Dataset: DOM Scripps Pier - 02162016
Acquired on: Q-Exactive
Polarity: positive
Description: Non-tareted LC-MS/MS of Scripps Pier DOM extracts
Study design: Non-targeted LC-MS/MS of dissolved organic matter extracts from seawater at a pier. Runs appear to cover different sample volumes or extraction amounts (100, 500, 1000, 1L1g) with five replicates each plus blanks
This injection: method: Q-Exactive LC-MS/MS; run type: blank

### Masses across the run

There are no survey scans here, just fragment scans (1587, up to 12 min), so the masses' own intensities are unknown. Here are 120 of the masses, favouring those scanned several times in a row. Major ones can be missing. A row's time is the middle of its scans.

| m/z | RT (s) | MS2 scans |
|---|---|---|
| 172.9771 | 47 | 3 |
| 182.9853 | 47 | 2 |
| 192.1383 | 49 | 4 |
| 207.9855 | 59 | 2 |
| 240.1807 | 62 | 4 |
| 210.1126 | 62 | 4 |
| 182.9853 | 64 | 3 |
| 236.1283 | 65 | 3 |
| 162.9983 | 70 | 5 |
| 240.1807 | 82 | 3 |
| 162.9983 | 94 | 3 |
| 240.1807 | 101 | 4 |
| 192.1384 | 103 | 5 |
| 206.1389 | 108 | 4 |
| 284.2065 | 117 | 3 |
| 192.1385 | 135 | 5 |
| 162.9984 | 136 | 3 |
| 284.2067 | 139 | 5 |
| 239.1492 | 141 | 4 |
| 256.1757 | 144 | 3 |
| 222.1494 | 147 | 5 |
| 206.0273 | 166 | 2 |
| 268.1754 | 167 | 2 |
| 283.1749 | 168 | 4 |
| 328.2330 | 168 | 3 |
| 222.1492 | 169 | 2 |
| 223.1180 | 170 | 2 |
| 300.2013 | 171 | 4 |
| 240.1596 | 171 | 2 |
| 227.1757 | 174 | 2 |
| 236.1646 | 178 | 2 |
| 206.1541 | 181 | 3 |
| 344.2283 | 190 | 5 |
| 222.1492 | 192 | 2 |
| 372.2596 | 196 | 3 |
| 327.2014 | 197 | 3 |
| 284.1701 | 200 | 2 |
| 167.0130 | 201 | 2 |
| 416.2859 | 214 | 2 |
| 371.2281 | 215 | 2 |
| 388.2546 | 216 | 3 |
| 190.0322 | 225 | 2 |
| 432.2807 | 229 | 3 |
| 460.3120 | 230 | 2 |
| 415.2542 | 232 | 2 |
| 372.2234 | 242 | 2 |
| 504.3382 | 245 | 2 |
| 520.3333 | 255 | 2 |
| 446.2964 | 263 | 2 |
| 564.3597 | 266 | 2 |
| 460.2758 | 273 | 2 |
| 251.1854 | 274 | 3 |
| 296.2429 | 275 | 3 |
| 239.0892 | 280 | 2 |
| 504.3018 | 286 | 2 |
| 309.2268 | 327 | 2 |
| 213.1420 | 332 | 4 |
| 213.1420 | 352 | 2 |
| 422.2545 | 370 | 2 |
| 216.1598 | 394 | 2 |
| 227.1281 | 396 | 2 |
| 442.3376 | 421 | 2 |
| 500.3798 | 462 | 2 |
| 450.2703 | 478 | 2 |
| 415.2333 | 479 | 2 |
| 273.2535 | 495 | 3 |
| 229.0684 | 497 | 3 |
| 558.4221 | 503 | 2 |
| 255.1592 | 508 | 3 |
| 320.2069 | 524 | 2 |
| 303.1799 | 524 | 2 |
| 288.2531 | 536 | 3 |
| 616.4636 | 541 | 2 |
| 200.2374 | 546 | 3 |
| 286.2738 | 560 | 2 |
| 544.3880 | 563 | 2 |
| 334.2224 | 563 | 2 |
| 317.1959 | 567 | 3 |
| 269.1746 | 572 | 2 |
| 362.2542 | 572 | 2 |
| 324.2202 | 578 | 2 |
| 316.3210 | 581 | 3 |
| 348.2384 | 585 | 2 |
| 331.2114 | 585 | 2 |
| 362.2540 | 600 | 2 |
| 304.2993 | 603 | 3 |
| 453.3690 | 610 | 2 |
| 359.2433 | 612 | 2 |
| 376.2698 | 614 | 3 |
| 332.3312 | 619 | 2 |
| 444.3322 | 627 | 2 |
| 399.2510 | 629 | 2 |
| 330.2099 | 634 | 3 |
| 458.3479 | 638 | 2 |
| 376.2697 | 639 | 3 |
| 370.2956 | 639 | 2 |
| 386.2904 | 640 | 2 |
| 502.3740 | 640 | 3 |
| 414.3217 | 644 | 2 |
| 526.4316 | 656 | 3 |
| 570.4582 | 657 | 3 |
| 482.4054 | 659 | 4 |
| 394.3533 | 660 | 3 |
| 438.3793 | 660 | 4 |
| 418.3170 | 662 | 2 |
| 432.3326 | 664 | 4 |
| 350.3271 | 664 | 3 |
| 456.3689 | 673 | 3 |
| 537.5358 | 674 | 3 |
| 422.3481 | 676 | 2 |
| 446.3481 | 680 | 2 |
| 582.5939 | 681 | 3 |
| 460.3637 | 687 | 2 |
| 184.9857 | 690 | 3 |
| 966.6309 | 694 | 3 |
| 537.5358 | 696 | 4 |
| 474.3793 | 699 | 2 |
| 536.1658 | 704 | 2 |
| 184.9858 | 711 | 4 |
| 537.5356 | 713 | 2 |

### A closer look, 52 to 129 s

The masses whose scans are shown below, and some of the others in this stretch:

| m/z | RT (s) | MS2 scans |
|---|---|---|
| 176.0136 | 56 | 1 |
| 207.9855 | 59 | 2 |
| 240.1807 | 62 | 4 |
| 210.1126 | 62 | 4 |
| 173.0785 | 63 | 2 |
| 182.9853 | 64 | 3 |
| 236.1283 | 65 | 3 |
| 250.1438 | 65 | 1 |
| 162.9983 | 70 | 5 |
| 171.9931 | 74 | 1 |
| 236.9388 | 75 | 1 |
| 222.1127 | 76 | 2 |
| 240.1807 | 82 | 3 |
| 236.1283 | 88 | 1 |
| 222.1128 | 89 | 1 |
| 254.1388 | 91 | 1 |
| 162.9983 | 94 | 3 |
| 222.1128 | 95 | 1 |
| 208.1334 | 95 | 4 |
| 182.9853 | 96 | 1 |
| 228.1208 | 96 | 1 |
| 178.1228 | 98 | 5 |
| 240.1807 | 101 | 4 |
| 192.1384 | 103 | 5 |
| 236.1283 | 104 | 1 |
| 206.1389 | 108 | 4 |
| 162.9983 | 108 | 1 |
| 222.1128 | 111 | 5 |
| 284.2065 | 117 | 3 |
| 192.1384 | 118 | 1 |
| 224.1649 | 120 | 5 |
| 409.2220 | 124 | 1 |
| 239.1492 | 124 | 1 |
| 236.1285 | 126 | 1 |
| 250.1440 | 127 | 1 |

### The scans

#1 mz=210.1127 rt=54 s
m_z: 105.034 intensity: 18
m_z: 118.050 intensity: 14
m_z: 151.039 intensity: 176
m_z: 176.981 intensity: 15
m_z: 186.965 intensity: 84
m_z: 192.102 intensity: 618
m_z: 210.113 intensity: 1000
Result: The ion is C11H16NO3+. Confidence 1.00.
Peaks: 210.113 C11H16NO3+ (precursor); 192.102 C11H14NO2+ (H2O lost); 151.039 C8H7O3+ (C3H9N lost)

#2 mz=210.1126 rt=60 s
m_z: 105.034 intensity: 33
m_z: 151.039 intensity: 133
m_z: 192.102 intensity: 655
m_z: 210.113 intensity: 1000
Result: The ion is C11H16NO3+. Confidence 1.00.
Peaks: 210.113 C11H16NO3+ (precursor); 192.102 C11H14NO2+ (H2O lost); 151.039 C8H7O3+ (C3H9N lost); 105.034 C7H5O+

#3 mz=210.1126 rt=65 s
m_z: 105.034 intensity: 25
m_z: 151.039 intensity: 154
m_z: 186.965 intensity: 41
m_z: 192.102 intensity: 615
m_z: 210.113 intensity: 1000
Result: The ion is C11H16NO3+. Confidence 1.00.
Peaks: 210.113 C11H16NO3+ (precursor); 192.102 C11H14NO2+ (H2O lost); 151.039 C8H7O3+ (C3H9N lost)

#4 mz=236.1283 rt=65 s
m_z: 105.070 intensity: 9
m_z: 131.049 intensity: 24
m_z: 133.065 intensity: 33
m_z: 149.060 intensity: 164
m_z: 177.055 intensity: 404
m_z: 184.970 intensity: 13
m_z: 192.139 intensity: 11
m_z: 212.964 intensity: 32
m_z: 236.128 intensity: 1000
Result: The ion is C13H18NO3+. Confidence 1.00.
Peaks: 236.128 C13H18NO3+ (precursor); 177.055 C10H9O3+ (C3H9N lost); 149.060 C9H9O2+ (C4H9NO lost); 133.065 C9H9O+; 131.049 C9H7O+

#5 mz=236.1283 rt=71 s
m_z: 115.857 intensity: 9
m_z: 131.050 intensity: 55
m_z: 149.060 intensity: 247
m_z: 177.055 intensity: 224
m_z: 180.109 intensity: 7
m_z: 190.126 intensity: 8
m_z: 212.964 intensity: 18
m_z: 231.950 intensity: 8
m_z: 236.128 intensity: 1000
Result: The ion is C13H18NO3+. Confidence 1.00.
Peaks: 236.128 C13H18NO3+ (precursor); 177.055 C10H9O3+ (C3H9N lost); 149.060 C9H9O2+ (C4H9NO lost); 131.050 C9H7O+

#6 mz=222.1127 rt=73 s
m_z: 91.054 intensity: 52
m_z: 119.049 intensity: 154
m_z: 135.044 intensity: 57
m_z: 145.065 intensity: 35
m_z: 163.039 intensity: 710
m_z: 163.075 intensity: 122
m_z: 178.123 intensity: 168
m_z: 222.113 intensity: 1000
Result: The ion is C12H16NO3+. Confidence 0.98.
Peaks: 222.113 C12H16NO3+ (precursor); 178.123 C11H16NO+ (CO2 lost); 163.075 C10H11O2+ (C2H5NO lost); 163.039 C9H7O3+ (C3H9N lost); 145.065 C10H9O+ (C2H7NO2 lost); 135.044 C8H7O2+ (C4H9NO lost); 119.049 C8H7O+; 91.054 C7H7+

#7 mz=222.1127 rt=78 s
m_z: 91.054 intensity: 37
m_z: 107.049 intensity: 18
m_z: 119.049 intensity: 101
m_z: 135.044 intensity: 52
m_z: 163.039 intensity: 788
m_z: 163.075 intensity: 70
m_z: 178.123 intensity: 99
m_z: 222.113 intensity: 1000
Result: The ion is C12H16NO3+. Confidence 0.99.
Peaks: 222.113 C12H16NO3+ (precursor); 178.123 C11H16NO+ (CO2 lost); 163.075 C10H11O2+ (C2H5NO lost); 163.039 C9H7O3+ (C3H9N lost); 135.044 C8H7O2+ (C4H9NO lost); 119.049 C8H7O+; 91.054 C7H7+

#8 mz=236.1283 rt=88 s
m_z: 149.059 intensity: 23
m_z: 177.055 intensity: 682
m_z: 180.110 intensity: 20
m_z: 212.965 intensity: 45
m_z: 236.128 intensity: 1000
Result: The ion is C13H18NO3+. Confidence 0.98.
Peaks: 236.128 C13H18NO3+ (precursor); 177.055 C10H9O3+ (C3H9N lost)

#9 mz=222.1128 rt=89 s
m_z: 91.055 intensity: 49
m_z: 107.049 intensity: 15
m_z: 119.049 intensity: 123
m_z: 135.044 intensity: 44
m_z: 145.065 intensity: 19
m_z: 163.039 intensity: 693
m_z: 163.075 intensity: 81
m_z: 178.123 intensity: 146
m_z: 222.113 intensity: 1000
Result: The ion is C12H16NO3+. Confidence 0.98.
Peaks: 222.113 C12H16NO3+ (precursor); 178.123 C11H16NO+ (CO2 lost); 163.075 C10H11O2+ (C2H5NO lost); 163.039 C9H7O3+ (C3H9N lost); 135.044 C8H7O2+ (C4H9NO lost); 119.049 C8H7O+; 91.055 C7H7+

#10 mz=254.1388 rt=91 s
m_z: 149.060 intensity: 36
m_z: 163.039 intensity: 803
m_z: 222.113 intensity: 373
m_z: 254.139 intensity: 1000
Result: Best ion formula, uncertain: C13H20NO4+. A better scan would help confirm this.

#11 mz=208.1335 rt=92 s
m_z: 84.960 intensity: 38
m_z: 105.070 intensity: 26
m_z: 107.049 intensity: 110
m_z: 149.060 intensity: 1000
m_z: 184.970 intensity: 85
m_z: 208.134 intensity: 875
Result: The ion is C12H18NO2+. Confidence 1.00.
Peaks: 208.134 C12H18NO2+ (precursor); 149.060 C9H9O2+ (C3H9N lost); 107.049 C7H7O+

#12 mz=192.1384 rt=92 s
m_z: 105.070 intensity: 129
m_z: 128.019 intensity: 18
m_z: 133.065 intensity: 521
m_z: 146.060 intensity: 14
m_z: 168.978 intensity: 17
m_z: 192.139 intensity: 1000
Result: The ion is C12H18NO+. Confidence 0.91.
Peaks: 192.139 C12H18NO+ (precursor); 133.065 C9H9O+ (C3H9N lost); 105.070 C8H9+ (C4H9NO lost)

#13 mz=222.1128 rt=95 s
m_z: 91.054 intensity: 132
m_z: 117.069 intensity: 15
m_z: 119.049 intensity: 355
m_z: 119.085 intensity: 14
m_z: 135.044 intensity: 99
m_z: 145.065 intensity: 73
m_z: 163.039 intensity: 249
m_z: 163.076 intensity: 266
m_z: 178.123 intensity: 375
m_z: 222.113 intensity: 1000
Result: The ion is C12H16NO3+. Confidence 0.98.
Peaks: 222.113 C12H16NO3+ (precursor); 178.123 C11H16NO+ (CO2 lost); 163.076 C10H11O2+ (C2H5NO lost); 163.039 C9H7O3+ (C3H9N lost); 145.065 C10H9O+ (C2H7NO2 lost); 135.044 C8H7O2+ (C4H9NO lost); 119.049 C8H7O+; 117.069 C9H9+; 91.054 C7H7+

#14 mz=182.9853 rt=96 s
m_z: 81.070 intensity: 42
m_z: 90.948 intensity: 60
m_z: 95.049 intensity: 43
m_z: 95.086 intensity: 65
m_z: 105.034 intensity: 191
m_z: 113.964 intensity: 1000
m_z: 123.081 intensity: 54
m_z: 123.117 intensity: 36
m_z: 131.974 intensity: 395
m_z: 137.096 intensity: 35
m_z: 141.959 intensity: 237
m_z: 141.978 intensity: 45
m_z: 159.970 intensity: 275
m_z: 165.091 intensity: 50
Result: No confident match or formula.

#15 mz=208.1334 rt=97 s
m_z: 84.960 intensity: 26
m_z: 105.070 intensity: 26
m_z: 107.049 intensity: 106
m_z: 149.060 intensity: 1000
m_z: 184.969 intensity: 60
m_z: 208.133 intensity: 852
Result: The ion is C12H18NO2+. Confidence 1.00.
Peaks: 208.133 C12H18NO2+ (precursor); 149.060 C9H9O2+ (C3H9N lost); 107.049 C7H7O+

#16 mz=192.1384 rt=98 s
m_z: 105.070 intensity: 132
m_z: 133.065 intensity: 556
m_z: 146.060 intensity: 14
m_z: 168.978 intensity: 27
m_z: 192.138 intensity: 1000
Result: The ion is C12H18NO+. Confidence 1.00.
Peaks: 192.138 C12H18NO+ (precursor); 133.065 C9H9O+ (C3H9N lost); 105.070 C8H9+ (C4H9NO lost)
Candidates for C12H18NO [M]+, with the chance of each: trimethyl-[2-(4-methylphenyl)-2-oxoethyl]azanium, Cc1ccc(C(=O)C[N+](C)(C)C)cc1 32%; none of these 68%

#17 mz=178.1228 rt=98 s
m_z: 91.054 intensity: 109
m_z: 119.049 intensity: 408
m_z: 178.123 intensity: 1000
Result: The ion is C11H16NO+. Confidence 0.99.
Peaks: 178.123 C11H16NO+ (precursor); 119.049 C8H7O+ (C3H9N lost); 91.054 C7H7+ (C4H9NO lost)

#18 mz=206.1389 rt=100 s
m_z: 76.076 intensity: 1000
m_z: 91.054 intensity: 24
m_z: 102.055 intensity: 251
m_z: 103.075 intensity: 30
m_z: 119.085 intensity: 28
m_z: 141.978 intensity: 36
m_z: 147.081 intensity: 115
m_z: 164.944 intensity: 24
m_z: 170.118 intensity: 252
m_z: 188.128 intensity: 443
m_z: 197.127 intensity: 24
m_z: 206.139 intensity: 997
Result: Level 3: C9H19NO4 | [M+H]+ | Dexpanthenol or isomer | CC(C)(CO)C(O)C(=O)NCCCO. Class: Lipids and lipid-like molecules > Fatty Acyls.
Peaks: 206.139 C9H20NO4+ (precursor); 188.128 C9H18NO3+ (H2O lost); 170.118 C9H16NO2+ (2 H2O lost); 103.075 C5H11O2+; 102.055 C4H8NO2+; 76.076 C3H10NO+

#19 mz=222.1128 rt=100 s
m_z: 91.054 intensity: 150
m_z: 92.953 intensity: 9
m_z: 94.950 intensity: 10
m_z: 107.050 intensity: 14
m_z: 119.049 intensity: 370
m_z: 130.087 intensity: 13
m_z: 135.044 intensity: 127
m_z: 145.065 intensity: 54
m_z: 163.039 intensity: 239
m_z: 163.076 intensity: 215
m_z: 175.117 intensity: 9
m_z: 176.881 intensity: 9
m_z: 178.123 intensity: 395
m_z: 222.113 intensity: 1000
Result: The ion is C12H16NO3+. Confidence 0.98.
Peaks: 222.113 C12H16NO3+ (precursor); 178.123 C11H16NO+ (CO2 lost); 163.076 C10H11O2+ (C2H5NO lost); 163.039 C9H7O3+ (C3H9N lost); 145.065 C10H9O+ (C2H7NO2 lost); 135.044 C8H7O2+ (C4H9NO lost); 119.049 C8H7O+; 91.054 C7H7+

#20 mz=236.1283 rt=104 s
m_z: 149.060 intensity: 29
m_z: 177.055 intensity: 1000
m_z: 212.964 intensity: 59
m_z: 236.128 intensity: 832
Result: The ion is C13H18NO3+. Confidence 0.98.
Peaks: 236.128 C13H18NO3+ (precursor); 177.055 C10H9O3+ (C3H9N lost)

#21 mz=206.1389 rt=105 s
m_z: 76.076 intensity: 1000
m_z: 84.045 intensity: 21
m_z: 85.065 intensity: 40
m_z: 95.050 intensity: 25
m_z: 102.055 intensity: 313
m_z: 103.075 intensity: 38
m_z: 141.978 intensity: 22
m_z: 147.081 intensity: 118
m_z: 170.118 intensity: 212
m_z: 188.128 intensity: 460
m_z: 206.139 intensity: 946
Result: Dexpanthenol, C9H19NO4, [M+H]+, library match (level 2). SMILES CC(C)(CO)C(O)C(=O)NCCCO. Belongs to Lipids and lipid-like molecules / Fatty Acyls.
Peaks: 206.139 C9H20NO4+ (precursor); 188.128 C9H18NO3+ (H2O lost); 170.118 C9H16NO2+ (2 H2O lost); 103.075 C5H11O2+ from *C(O)C(C)(C)CO; 102.055 C4H8NO2+ from *C(=O)NCCCO; 95.050 C6H7O+; 85.065 C5H9O+; 84.045 C4H6NO+; 76.076 C3H10NO+

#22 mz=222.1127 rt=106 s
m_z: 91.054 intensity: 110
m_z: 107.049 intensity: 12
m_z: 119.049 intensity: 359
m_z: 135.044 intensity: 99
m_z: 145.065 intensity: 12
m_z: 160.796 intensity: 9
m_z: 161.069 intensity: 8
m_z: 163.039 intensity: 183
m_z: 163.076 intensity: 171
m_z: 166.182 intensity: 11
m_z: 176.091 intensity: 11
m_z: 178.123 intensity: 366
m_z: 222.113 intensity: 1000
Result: The ion is C12H16NO3+. Confidence 1.00.
Peaks: 222.113 C12H16NO3+ (precursor); 178.123 C11H16NO+ (CO2 lost); 163.076 C10H11O2+ (C2H5NO lost); 163.039 C9H7O3+ (C3H9N lost); 135.044 C8H7O2+ (C4H9NO lost); 119.049 C8H7O+; 91.054 C7H7+

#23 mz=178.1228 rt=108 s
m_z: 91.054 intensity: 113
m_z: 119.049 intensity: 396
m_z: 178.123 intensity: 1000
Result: The ion is C11H16NO+. Confidence 0.99.
Peaks: 178.123 C11H16NO+ (precursor); 119.049 C8H7O+ (C3H9N lost); 91.054 C7H7+ (C4H9NO lost)

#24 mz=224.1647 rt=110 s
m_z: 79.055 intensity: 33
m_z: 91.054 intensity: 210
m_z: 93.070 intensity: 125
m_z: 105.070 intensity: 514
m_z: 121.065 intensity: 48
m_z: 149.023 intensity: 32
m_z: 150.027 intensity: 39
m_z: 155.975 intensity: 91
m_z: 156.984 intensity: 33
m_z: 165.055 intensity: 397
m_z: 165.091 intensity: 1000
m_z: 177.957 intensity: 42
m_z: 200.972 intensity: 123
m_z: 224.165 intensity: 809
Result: The ion is C13H22NO2+. Confidence 1.00.
Peaks: 224.165 C13H22NO2+ (precursor); 165.091 C10H13O2+ (C3H9N lost); 121.065 C8H9O+; 105.070 C8H9+; 93.070 C7H9+; 91.054 C7H7+

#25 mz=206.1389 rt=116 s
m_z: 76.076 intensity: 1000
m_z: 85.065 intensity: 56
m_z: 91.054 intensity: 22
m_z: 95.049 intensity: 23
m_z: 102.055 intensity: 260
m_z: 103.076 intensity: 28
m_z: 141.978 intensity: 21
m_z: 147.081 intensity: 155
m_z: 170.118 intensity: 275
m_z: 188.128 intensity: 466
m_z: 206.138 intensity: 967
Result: Neutral formula C9H19NO4 ([M+H]+); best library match Dexpanthenol, SMILES CC(C)(CO)C(O)C(=O)NCCCO. Class: Lipids and lipid-like molecules / Fatty Acyls.
Peaks: 206.138 C9H20NO4+ (precursor); 188.128 C9H18NO3+ (H2O lost); 170.118 C9H16NO2+ (2 H2O lost); 103.076 C5H11O2+ from *C(O)C(C)(C)CO; 102.055 C4H8NO2+ from *C(=O)NCCCO; 95.049 C6H7O+; 85.065 C5H9O+; 76.076 C3H10NO+

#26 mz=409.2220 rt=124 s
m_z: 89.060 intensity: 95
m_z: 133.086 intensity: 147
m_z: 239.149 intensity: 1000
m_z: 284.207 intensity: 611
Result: By mass alone: 133.086 C6H13O3+, 89.060 C4H9O2+.

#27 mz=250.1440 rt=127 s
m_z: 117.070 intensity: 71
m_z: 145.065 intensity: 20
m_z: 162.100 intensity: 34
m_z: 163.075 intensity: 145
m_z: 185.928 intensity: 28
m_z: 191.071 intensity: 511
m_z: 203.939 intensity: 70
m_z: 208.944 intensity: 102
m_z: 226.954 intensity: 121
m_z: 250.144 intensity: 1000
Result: The ion is C14H20NO3+. Confidence 1.00.
Peaks: 250.144 C14H20NO3+ (precursor); 191.071 C11H11O3+ (C3H9N lost); 163.075 C10H11O2+ (C4H9NO lost); 117.070 C9H9+

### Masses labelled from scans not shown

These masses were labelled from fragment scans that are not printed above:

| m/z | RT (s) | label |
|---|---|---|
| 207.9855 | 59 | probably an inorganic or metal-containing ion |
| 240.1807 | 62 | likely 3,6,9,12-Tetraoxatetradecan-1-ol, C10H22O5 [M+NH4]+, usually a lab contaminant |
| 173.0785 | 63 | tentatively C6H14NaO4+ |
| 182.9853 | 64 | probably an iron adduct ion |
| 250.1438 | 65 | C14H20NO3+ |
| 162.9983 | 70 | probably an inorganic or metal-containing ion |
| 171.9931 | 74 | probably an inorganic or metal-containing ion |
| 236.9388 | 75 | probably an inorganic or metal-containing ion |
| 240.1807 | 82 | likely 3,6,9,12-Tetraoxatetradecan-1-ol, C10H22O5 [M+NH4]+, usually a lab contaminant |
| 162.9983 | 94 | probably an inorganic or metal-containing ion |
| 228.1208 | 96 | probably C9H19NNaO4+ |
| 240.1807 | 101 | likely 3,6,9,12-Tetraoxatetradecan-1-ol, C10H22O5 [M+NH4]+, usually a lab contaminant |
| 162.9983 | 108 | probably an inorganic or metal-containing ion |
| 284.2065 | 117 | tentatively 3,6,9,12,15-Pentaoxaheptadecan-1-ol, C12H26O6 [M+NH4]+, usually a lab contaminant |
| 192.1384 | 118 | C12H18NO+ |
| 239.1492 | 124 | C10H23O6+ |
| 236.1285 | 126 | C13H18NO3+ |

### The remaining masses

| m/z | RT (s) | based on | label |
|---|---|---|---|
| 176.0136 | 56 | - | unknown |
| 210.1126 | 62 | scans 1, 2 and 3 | C11H16NO3+ |
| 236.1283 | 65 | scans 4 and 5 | C13H18NO3+ |
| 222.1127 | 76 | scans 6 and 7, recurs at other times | C12H16NO3+ (perhaps background, or a peak's tail) |
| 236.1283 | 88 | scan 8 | C13H18NO3+ |
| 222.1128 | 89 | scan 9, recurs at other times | C12H16NO3+ (perhaps background, or a peak's tail) |
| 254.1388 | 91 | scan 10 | tentatively C13H20NO4+ |
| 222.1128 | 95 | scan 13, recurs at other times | C12H16NO3+ (perhaps background, or a peak's tail) |
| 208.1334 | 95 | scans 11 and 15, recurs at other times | C12H18NO2+ (perhaps background, or a peak's tail) |
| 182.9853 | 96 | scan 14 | unknown |
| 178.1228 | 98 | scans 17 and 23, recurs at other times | C11H16NO+ (perhaps background, or a peak's tail) |
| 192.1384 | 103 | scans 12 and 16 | C12H18NO+ |
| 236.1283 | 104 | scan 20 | C13H18NO3+ |
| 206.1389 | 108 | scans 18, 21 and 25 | putatively Dexpanthenol, C9H19NO4 [M+H]+ |
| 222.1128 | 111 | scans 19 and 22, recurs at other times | C12H16NO3+ (perhaps background, or a peak's tail) |
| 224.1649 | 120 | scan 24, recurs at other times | C13H22NO2+ (perhaps background, or a peak's tail) |
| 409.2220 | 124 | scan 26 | unknown |
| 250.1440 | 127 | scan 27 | C14H20NO3+ |